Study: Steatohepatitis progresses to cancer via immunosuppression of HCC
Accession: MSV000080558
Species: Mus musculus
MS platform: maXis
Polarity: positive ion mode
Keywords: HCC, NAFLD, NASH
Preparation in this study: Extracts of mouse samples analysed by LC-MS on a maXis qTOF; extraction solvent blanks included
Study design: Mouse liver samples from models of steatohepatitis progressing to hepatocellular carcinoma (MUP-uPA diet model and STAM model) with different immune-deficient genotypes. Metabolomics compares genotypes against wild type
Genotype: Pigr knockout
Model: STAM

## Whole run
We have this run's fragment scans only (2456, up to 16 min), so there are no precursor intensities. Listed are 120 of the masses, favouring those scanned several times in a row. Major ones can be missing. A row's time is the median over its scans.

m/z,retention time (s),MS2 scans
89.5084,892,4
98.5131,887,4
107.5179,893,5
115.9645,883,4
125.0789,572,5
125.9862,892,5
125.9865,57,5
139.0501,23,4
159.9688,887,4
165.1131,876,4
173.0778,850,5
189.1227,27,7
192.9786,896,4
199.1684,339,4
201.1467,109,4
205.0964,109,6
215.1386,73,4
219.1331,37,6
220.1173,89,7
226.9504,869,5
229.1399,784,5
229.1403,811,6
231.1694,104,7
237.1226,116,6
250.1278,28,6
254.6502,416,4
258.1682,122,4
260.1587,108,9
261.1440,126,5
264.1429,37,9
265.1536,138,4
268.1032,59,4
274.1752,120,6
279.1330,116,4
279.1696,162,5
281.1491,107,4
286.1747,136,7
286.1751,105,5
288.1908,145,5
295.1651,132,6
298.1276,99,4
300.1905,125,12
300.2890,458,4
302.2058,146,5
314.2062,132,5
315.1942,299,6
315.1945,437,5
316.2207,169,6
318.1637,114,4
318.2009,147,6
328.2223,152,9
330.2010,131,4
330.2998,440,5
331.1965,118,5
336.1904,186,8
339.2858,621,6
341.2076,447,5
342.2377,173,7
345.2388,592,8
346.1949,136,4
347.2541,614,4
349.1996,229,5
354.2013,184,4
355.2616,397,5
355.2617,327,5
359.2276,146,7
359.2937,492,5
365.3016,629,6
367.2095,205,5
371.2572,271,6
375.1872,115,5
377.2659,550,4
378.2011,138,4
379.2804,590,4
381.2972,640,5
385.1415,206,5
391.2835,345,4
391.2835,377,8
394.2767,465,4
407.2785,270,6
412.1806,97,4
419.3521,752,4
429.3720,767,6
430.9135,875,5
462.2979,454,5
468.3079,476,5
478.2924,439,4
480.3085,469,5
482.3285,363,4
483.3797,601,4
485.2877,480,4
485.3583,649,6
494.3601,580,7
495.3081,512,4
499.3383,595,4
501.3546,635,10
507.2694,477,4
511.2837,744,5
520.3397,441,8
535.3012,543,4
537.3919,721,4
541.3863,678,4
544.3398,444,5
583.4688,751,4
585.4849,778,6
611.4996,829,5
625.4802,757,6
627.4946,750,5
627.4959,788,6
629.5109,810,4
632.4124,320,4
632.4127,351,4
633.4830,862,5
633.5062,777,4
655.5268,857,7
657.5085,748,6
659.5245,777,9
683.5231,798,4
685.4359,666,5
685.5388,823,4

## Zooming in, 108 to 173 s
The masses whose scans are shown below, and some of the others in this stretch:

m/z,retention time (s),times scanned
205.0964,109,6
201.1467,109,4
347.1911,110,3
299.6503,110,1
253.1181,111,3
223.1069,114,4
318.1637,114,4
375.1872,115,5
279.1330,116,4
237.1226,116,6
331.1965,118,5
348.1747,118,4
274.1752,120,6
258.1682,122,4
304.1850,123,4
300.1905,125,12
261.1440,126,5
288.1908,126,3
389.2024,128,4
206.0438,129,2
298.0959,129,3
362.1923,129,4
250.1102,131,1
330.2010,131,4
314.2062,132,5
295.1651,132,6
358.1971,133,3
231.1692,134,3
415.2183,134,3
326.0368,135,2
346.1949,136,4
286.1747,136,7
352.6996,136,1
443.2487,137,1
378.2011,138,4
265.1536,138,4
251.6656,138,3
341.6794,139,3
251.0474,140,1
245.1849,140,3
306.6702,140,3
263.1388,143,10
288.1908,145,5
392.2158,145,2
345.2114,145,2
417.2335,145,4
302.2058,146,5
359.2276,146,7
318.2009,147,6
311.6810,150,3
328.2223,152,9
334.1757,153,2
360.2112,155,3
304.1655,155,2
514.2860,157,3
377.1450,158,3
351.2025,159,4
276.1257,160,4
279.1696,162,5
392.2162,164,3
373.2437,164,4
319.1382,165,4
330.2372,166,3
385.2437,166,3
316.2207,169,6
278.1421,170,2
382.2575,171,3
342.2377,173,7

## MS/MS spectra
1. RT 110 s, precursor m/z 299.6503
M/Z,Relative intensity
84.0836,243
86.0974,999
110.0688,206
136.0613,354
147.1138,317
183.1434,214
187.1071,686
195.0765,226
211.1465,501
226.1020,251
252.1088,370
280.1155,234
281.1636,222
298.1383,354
Low-mass fragments fit 86.0974 C5H12N+. No formula scored well. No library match.

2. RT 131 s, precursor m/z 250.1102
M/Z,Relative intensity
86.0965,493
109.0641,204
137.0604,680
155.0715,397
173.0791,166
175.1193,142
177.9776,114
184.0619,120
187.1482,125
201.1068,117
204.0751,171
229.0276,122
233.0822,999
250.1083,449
Losses from the precursor: NH3 to 233.0822. Tentative formulas, best first: C10H20NO4S+, score 0.81. Top candidate: [M+H]+ of C10H19NO4S. If C10H20NO4S+: assigned ions: 233.0822 C10H17O4S+, 184.0619 C5H14NO4S+, 173.0791 C8H13O4+, 137.0604 C8H9O2+, 109.0641 C7H9O+, 86.0965 C5H12N+. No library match.

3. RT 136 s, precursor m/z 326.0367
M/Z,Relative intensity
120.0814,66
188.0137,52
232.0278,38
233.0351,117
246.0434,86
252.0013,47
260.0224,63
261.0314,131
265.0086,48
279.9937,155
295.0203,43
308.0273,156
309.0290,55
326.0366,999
[M+H]+ of C11H11N5O3S2, probably Urothion, CSc1c(C(O)CO)sc2nc3nc(N)[nH]c(=O)c3nc12. Estimated probability 0.75.
Ranked candidates for C11H11N5O3S2 [M+H]+: Urothion, CSc1c(C(O)CO)sc2nc3nc(N)[nH]c(=O)c3nc12, p=0.75 | not listed, p=0.25
Peak assignments: 326.0366: C11H12N5O3S2+ (precursor) | 308.0273: C11H10N5O2S2+ | 279.9937: C9H6N5O2S2+ | 260.0224: C10H6N5O2S+ | 252.0013: C8H6N5OS2+ | 246.0434: C10H8N5OS+ | 232.0278: C9H6N5OS+ | 120.0814: C8H10N+

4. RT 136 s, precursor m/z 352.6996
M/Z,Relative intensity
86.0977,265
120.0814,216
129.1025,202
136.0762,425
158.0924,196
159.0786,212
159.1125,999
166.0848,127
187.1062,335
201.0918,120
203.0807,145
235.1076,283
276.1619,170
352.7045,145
Low-mass fragments fit 136.0762 C8H10NO+, 120.0814 C8H10N+. No formula scored well. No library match.

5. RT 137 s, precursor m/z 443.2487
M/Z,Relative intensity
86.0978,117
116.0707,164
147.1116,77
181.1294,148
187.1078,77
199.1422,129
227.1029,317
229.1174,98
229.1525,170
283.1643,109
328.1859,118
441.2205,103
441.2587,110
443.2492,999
Likely formula C20H34N4O7 ([M+H]+, ion C20H35N4O7+). A better scan would help confirm this. Estimated probability 0.74.
Peak assignments: 443.2492: C20H35N4O7+ (precursor) | 328.1859: C15H26N3O5+ | 283.1643: C14H23N2O4+ | 229.1525: C11H21N2O3+ | 229.1174: C10H17N2O4+ | 227.1029: C10H15N2O4+ | 199.1422: C10H19N2O2+ | 187.1078: C8H15N2O3+ | 181.1294: C5H17N4O3+ | 147.1116: C6H15N2O2+ | 116.0707: C5H10NO2+

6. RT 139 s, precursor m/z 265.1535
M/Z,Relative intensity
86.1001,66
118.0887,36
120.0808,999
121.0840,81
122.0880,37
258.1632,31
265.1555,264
Likely Phenylalanylvaline, CC(C)C(NC(=O)C(N)Cc1ccccc1)C(=O)O or a close isomer (C14H20N2O3, [M+H]+). Estimated probability 0.75. Class: Carboxylic acids and derivatives. A better scan would help confirm this.
Peak assignments: 265.1555: C14H21N2O3+ (precursor) | 120.0808: C8H10N+

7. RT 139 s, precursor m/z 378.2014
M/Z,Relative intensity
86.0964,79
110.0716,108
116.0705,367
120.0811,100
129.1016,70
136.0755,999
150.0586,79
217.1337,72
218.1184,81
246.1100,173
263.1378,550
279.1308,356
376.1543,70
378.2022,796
[M+H]+ of C19H27N3O5; a weak lead is Tyr-Val-Pro, CC(C)C(NC(=O)C(N)Cc1ccc(O)cc1)C(=O)N1CCCC1C(=O)O or something close to it. Estimated probability 0.51. Class: Carboxylic acids and derivatives.
Ranked candidates for C19H27N3O5 [M+H]+: Tyr-Val-Pro, CC(C)C(NC(=O)C(N)Cc1ccc(O)cc1)C(=O)N1CCCC1C(=O)O, p=0.11 | Val-Tyr-Pro, CC(C)C(N)C(=O)NC(Cc1ccc(O)cc1)C(=O)N1CCCC1C(=O)O, p=0.08 | not listed, p=0.81
Peak assignments: 378.2022: C19H28N3O5+ (precursor) | 263.1378: C14H19N2O3+ | 246.1100: C14H16NO3+ | 218.1184: C13H16NO2+ | 217.1337: C13H17N2O+ | 136.0755: C8H10NO+ | 129.1016: C6H13N2O+ | 120.0811: C8H10N+ | 116.0705: C5H10NO2+ | 110.0716: C5H8N3+ | 86.0964: C5H12N+

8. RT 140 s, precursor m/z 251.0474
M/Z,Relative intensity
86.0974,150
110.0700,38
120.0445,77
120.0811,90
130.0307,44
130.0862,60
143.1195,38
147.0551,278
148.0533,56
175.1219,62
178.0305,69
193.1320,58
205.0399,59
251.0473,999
Low-mass fragments fit 120.0811 C8H10N+. No formula scored well. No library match.

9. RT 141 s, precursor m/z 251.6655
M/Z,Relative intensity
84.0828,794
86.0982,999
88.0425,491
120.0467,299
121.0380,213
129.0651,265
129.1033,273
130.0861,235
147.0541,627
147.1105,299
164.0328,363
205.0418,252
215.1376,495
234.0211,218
No formula scored well. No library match.

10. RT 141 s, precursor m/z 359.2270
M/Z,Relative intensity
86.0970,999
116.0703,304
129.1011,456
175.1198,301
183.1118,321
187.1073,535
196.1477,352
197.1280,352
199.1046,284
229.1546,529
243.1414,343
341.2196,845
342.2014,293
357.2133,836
Losses from the precursor: NH3 to 342.2014. Tentative formulas, best first: C16H31N4O5+, score 0.61. Top candidate: [M+H]+ of C16H30N4O5. If C16H31N4O5+: assigned ions: 342.2014 C16H28N3O5+, 341.2196 C16H29N4O4+, 229.1546 C11H21N2O3+, 199.1046 C4H15N4O5+, 197.1280 C10H17N2O2+, 187.1073 C8H15N2O3+, 183.1118 C9H15N2O2+, 129.1011 C6H13N2O+, 116.0703 C5H10NO2+, 86.0970 C5H12N+. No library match.

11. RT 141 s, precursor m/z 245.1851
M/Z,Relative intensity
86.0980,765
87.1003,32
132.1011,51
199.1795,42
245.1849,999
Composition C12H25N2O3+; not identified further. A better scan would help confirm this.

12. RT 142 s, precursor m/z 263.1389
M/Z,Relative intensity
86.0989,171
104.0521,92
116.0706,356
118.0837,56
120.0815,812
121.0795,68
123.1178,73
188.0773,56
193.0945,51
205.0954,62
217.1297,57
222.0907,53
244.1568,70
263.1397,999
Likely formula C14H18N2O3 ([M+H]+, ion C14H19N2O3+). Estimated probability 0.80. Class: Carboxylic acids and derivatives.
Peak assignments: 263.1397: C14H19N2O3+ (precursor) | 205.0954: C11H13N2O2+ | 123.1178: C9H15+ | 120.0815: C8H10N+ | 116.0706: C5H10NO2+

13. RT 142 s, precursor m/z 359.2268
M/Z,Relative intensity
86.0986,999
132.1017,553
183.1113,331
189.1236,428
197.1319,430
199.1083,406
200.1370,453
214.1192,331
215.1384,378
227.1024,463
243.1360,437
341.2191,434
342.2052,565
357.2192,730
Likely formula C16H30N4O5 ([M+H]+, ion C16H31N4O5+). A better scan would help confirm this. Estimated probability 0.91.
Peak assignments: 341.2191: C16H29N4O4+ | 227.1024: C10H15N2O4+ | 215.1384: C10H19N2O3+ | 199.1083: C9H15N2O3+ | 189.1236: C8H17N2O3+ | 183.1113: C9H15N2O2+ | 132.1017: C6H14NO2+

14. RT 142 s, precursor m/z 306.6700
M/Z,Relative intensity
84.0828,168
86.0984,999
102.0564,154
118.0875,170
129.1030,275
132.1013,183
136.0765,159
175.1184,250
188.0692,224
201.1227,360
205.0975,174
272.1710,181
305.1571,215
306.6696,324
No formula scored well. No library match.

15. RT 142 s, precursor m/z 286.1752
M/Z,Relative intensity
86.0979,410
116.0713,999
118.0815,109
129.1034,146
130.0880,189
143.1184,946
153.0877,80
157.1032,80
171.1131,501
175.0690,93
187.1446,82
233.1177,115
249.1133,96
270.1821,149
Likely formula C13H23N3O4 ([M+H]+, ion C13H24N3O4+). Estimated probability 0.86. Class: Carboxylic acids and derivatives.
Ranked candidates for C13H23N3O4 [M+H]+: Gly-Leu-Pro, CC(C)CC(NC(=O)CN)C(=O)N1CCCC1C(=O)O, p=0.14 | CC(C)CC(N)C(=O)NCC(=O)N1CCCC1C(=O)O, p=0.12 | Gly-Ile-Pro, CCC(C)C(NC(=O)CN)C(=O)N1CCCC1C(=O)O, p=0.11 | Ala-Val-Pro, CC(N)C(=O)NC(C(=O)N1CCCC1C(=O)O)C(C)C, p=0.11 | Ile-Gly-Pro, CCC(C)C(N)C(=O)NCC(=O)N1CCCC1C(=O)O, p=0.08 | not listed, p=0.44
Peak assignments: 187.1446: C9H19N2O2+ | 171.1131: C8H15N2O2+ | 153.0877: C4H13N2O4+ | 143.1184: C7H15N2O+ | 116.0713: C5H10NO2+

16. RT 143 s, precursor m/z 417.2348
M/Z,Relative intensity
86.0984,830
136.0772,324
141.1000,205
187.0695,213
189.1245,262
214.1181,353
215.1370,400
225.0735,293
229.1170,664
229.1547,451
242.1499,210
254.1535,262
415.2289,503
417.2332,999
Likely formula C18H32N4O7 ([M+H]+, ion C18H33N4O7+). A better scan would help confirm this. Estimated probability 0.75.
Peak assignments: 254.1535: C17H20NO+ | 242.1499: C11H20N3O3+ | 229.1547: C11H21N2O3+ | 229.1170: C10H17N2O4+ | 215.1370: C10H19N2O3+ | 214.1181: C9H16N3O3+ | 187.0695: C7H11N2O4+

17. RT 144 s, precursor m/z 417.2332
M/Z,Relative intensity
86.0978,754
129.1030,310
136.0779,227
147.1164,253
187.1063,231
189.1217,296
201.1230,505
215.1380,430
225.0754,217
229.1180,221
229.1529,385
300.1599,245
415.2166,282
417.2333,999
Likely formula C18H32N4O7 ([M+H]+, ion C18H33N4O7+). A better scan would help confirm this. Estimated probability 0.75.
Peak assignments: 417.2333: C18H33N4O7+ (precursor) | 229.1529: C11H21N2O3+ | 229.1180: C10H17N2O4+ | 215.1380: C10H19N2O3+ | 201.1230: C9H17N2O3+ | 189.1217: C8H17N2O3+ | 187.1063: C8H15N2O3+ | 147.1164: C11H15+ | 129.1030: C6H13N2O+

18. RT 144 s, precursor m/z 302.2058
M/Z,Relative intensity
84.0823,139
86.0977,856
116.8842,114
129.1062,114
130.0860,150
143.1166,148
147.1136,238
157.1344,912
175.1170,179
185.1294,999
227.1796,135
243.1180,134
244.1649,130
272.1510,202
Likely formula C14H27N3O4 ([M+H]+, ion C14H28N3O4+). A better scan would help confirm this. Estimated probability 0.91.
Peak assignments: 244.1649: C11H22N3O3+ | 185.1294: C9H17N2O2+ | 157.1344: C8H17N2O+ | 147.1136: C6H15N2O2+ | 143.1166: C7H15N2O+ | 130.0860: C6H12NO2+

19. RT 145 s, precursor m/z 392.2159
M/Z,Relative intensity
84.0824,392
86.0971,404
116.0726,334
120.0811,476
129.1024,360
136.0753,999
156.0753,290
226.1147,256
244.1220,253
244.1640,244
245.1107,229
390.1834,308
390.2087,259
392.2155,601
Likely formula C20H29N3O5 ([M+H]+, ion C20H30N3O5+). A better scan would help confirm this. Estimated probability 0.73.
Ranked candidates for C20H29N3O5 [M+H]+: Tyr-Pro-Ile, CCC(C)C(NC(=O)C1CCCN1C(=O)C(N)Cc1ccc(O)cc1)C(=O)O, p=0.06 | Tyr-Pro-Leu, CC(C)CC(NC(=O)C1CCCN1C(=O)C(N)Cc1ccc(O)cc1)C(=O)O, p=0.05 | not listed, p=0.89
Peak assignments: 392.2155: C20H30N3O5+ (precursor) | 245.1107: C10H17N2O5+ | 244.1640: C11H22N3O3+ | 156.0753: C6H10N3O2+ | 136.0753: C8H10NO+ | 129.1024: C6H13N2O+ | 120.0811: C8H10N+ | 86.0971: C5H12N+

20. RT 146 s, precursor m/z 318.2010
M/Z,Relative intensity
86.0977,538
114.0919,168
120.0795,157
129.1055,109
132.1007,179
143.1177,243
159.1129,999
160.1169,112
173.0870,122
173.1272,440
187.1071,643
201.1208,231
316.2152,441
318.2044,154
Tentative composition C14H28N3O5+. Estimated probability 0.72. Class: Carboxylic acids and derivatives.
Peak assignments: 318.2044: C14H28N3O5+ (precursor) | 187.1071: C8H15N2O3+ | 173.1272: C8H17N2O2+ | 159.1129: C7H15N2O2+ | 143.1177: C7H15N2O+ | 132.1007: C6H14NO2+ | 120.0795: C8H10N+ | 114.0919: C6H12NO+

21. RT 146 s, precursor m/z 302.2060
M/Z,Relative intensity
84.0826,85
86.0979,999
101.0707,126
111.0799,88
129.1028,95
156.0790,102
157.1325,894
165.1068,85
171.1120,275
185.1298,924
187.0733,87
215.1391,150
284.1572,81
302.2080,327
Composition C14H28N3O4+; not identified further. A better scan would help confirm this.

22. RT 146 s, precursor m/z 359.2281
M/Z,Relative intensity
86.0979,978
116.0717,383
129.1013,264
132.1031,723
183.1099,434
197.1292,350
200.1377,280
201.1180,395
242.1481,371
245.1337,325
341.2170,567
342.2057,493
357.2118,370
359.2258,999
Composition C16H31N4O5+; not identified further.

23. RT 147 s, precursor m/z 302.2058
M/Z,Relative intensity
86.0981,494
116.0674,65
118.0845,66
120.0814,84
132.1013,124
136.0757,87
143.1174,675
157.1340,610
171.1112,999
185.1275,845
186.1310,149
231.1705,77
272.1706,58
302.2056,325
Likely formula C14H27N3O4 ([M+H]+, ion C14H28N3O4+). Estimated probability 0.72.
Peak assignments: 302.2056: C14H28N3O4+ (precursor) | 231.1705: C11H23N2O3+ | 185.1275: C9H17N2O2+ | 171.1112: C8H15N2O2+ | 157.1340: C8H17N2O+ | 143.1174: C7H15N2O+ | 136.0757: C8H10NO+ | 132.1013: C6H14NO2+ | 120.0814: C8H10N+

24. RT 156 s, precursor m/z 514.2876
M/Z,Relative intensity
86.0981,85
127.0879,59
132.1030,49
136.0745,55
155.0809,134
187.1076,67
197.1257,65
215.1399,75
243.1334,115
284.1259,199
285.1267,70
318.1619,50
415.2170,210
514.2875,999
Likely formula C23H39N5O8 ([M+H]+, ion C23H40N5O8+). Estimated probability 0.91.
Peak assignments: 514.2875: C23H40N5O8+ (precursor) | 415.2170: C18H31N4O7+ | 318.1619: C8H24N5O8+ | 243.1334: C11H19N2O4+ | 215.1399: C10H19N2O3+ | 187.1076: C8H15N2O3+ | 155.0809: C7H11N2O2+ | 136.0745: C8H10NO+

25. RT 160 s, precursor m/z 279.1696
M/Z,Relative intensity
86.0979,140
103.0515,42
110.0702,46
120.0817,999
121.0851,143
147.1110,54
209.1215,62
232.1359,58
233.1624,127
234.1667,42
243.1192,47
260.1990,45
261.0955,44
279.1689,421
Likely formula C15H22N2O3 ([M+H]+, ion C15H23N2O3+). Estimated probability 0.95. Class: Carboxylic acids and derivatives.
Peak assignments: 279.1689: C15H23N2O3+ (precursor) | 233.1624: C14H21N2O+ | 120.0817: C8H10N+

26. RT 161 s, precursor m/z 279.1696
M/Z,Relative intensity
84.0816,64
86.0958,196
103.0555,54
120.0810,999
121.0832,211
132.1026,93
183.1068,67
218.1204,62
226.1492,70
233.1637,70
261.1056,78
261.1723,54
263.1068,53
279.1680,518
Likely formula C15H22N2O3 ([M+H]+, ion C15H23N2O3+). Estimated probability 0.95. Class: Carboxylic acids and derivatives.
Peak assignments: 279.1680: C15H23N2O3+ (precursor) | 233.1637: C14H21N2O+ | 132.1026: C6H14NO2+ | 120.0810: C8H10N+ | 86.0958: C5H12N+ | 84.0816: C5H10N+

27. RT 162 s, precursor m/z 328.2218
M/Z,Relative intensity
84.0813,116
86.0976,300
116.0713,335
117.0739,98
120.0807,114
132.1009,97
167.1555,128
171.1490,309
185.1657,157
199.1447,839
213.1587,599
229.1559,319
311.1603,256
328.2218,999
Likely formula C16H29N3O4 ([M+H]+, ion C16H30N3O4+). Estimated probability 0.95. Class: Carboxylic acids and derivatives.
Peak assignments: 328.2218: C16H30N3O4+ (precursor) | 213.1587: C11H21N2O2+ | 199.1447: C10H19N2O2+ | 185.1657: C10H21N2O+ | 171.1490: C9H19N2O+ | 132.1009: C6H14NO2+ | 120.0807: C8H10N+ | 116.0713: C5H10NO2+ | 84.0813: C5H10N+

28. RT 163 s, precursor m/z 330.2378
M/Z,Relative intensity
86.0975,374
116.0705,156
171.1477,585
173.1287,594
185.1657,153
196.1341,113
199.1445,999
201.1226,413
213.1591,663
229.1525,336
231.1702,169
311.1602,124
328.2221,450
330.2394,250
Likely formula C16H31N3O4 ([M+H]+, ion C16H32N3O4+). Estimated probability 0.98.
Peak assignments: 330.2394: C16H32N3O4+ (precursor) | 231.1702: C11H23N2O3+ | 229.1525: C11H21N2O3+ | 213.1591: C11H21N2O2+ | 201.1226: C9H17N2O3+ | 199.1445: C10H19N2O2+ | 196.1341: C11H18NO2+ | 185.1657: C10H21N2O+ | 173.1287: C8H17N2O2+ | 171.1477: C9H19N2O+ | 116.0705: C5H10NO2+ | 86.0975: C5H12N+

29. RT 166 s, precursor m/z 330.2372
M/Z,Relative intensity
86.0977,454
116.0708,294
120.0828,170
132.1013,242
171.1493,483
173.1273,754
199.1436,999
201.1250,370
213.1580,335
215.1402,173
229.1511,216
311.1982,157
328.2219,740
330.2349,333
Likely formula C16H31N3O4 ([M+H]+, ion C16H32N3O4+). Estimated probability 0.96.
Peak assignments: 330.2349: C16H32N3O4+ (precursor) | 215.1402: C10H19N2O3+ | 213.1580: C11H21N2O2+ | 199.1436: C10H19N2O2+ | 173.1273: C8H17N2O2+ | 171.1493: C9H19N2O+ | 132.1013: C6H14NO2+ | 116.0708: C5H10NO2+

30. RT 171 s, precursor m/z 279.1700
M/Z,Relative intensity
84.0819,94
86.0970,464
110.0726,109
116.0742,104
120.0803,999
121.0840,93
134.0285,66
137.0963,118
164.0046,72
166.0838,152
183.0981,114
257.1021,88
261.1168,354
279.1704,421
Likely formula C15H22N2O3 ([M+H]+, ion C15H23N2O3+). Estimated probability 0.98.
Ranked candidates for C15H22N2O3 [M+H]+: H-Leu-Phe-OH, CC(C)CC(N)C(=O)NC(Cc1ccccc1)C(=O)O, p=0.19 | 2-(2-aminohexanoylamino)-3-phenylpropanoic acid, CCCCC(N)C(=O)NC(Cc1ccccc1)C(=O)O, p=0.06 | H-Ile-Phe, CCC(C)C(N)C(=O)NC(Cc1ccccc1)C(=O)O, p=0.05 | not listed, p=0.70
Peak assignments: 279.1704: C15H23N2O3+ (precursor) | 137.0963: C9H13O+ | 120.0803: C8H10N+ | 86.0970: C5H12N+ | 84.0819: C5H10N+

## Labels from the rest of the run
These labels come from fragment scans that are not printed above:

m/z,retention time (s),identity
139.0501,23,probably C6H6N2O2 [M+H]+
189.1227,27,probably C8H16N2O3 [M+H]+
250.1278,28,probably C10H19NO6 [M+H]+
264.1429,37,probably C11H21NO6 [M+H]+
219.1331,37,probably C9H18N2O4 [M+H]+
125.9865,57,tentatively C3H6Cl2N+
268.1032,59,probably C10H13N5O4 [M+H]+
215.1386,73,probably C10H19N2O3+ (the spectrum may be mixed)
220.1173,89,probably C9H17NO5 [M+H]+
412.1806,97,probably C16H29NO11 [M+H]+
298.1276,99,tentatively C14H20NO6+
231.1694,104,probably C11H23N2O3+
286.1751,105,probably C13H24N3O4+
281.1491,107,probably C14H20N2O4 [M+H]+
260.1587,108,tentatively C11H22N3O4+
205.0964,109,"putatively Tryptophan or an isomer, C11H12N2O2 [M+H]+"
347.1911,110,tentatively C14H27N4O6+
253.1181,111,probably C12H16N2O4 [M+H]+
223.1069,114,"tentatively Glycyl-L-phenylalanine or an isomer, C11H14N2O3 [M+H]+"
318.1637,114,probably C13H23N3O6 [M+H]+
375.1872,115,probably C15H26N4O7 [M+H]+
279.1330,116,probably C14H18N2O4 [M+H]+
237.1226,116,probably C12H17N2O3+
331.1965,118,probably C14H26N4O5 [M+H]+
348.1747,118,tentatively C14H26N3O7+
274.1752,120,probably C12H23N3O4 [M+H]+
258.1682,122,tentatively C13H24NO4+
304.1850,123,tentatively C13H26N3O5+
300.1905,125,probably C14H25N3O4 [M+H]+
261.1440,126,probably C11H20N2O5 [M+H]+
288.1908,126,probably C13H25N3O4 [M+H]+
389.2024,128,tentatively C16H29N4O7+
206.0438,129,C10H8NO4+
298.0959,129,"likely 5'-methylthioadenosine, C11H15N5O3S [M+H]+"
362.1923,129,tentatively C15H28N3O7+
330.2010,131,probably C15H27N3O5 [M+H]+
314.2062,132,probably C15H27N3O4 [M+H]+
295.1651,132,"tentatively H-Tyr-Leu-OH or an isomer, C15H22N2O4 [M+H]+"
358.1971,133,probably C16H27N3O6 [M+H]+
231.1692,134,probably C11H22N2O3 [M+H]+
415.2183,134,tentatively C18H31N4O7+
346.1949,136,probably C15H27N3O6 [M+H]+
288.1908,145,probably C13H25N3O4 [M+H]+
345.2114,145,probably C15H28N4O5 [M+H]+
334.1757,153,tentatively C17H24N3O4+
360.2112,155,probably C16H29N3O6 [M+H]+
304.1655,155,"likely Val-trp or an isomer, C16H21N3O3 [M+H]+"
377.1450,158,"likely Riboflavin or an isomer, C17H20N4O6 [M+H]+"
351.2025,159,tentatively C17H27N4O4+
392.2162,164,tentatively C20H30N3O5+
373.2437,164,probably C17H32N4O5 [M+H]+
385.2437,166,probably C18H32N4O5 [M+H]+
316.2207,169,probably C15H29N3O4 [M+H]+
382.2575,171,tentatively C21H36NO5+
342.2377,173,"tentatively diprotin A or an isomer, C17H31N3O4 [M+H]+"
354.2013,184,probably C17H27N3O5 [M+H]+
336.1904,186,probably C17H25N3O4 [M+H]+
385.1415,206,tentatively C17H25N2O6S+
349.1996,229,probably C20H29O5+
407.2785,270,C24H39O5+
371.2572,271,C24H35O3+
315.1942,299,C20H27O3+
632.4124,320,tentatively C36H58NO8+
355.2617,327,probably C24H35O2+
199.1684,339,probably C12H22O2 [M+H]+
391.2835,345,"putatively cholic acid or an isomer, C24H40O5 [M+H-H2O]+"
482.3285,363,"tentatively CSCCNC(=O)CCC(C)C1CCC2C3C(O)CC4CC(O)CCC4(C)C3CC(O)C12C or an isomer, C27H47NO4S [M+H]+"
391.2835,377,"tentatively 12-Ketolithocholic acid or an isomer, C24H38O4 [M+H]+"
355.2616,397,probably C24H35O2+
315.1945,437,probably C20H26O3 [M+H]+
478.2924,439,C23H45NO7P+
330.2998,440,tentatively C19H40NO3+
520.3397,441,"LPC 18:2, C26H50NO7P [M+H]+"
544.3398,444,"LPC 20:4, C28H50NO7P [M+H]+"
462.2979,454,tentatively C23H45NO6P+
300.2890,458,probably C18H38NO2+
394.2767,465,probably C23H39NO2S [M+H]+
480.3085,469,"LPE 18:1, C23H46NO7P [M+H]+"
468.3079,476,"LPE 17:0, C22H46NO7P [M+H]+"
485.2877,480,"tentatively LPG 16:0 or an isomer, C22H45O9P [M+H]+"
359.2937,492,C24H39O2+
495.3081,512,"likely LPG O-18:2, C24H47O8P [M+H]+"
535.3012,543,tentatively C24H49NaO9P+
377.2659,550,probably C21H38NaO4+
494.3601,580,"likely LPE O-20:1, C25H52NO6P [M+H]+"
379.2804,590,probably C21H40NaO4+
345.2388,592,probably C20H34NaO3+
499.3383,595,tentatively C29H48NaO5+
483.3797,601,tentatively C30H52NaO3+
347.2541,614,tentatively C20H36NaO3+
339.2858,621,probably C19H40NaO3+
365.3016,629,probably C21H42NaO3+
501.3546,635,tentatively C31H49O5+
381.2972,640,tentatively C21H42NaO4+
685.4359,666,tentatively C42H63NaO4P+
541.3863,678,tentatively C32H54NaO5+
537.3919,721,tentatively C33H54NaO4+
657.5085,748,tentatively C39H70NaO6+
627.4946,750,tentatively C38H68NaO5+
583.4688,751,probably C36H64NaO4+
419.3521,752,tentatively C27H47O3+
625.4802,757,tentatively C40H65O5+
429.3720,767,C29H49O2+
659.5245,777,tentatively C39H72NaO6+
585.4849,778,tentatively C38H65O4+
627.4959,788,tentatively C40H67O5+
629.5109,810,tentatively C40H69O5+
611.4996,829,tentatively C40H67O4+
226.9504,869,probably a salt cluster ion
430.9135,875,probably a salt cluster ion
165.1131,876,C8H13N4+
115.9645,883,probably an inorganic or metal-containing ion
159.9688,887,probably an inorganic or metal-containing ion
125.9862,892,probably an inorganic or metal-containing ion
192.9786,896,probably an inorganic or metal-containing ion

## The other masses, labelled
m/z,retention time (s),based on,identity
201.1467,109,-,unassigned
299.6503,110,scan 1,unassigned
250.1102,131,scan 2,unassigned
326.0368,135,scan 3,"likely Urothion, C11H11N5O3S2 [M+H]+"
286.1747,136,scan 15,probably C13H23N3O4 [M+H]+
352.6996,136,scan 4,unassigned
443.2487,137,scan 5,probably C20H34N4O7 [M+H]+
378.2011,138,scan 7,"tentatively Tyr-Val-Pro or an isomer, C19H27N3O5 [M+H]+"
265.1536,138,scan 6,"likely Phenylalanylvaline or an isomer, C14H20N2O3 [M+H]+"
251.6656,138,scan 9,unassigned
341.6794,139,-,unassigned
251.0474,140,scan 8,unassigned
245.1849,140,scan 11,probably C12H25N2O3+
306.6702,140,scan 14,unassigned
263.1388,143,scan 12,probably C14H18N2O3 [M+H]+
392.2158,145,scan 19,probably C20H29N3O5 [M+H]+
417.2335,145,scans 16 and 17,probably C18H32N4O7 [M+H]+
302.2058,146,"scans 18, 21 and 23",probably C14H27N3O4 [M+H]+
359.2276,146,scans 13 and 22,probably C16H30N4O5 [M+H]+
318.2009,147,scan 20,tentatively C14H28N3O5+
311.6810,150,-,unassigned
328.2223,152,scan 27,probably C16H29N3O4 [M+H]+
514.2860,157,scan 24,probably C23H39N5O8 [M+H]+
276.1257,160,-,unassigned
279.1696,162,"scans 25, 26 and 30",probably C15H22N2O3 [M+H]+
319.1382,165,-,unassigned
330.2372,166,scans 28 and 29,probably C16H31N3O4 [M+H]+
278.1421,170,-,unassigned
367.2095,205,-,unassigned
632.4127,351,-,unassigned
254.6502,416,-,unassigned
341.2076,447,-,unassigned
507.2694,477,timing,probably [M+Na]+ of the molecule that gives 485.2877 (tentatively LPG 16:0 or an isomer)
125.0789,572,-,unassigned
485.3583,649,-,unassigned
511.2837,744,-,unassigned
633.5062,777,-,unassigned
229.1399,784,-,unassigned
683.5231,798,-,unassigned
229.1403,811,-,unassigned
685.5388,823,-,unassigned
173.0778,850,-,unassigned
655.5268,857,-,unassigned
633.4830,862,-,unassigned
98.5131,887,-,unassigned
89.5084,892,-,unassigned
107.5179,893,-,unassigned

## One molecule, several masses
- At 480 s, 2 masses probably come from one molecule, tentatively LPG 16:0 or an isomer (C22H45O9P): 485.2877 [M+H]+ and 507.2694 [M+Na]+.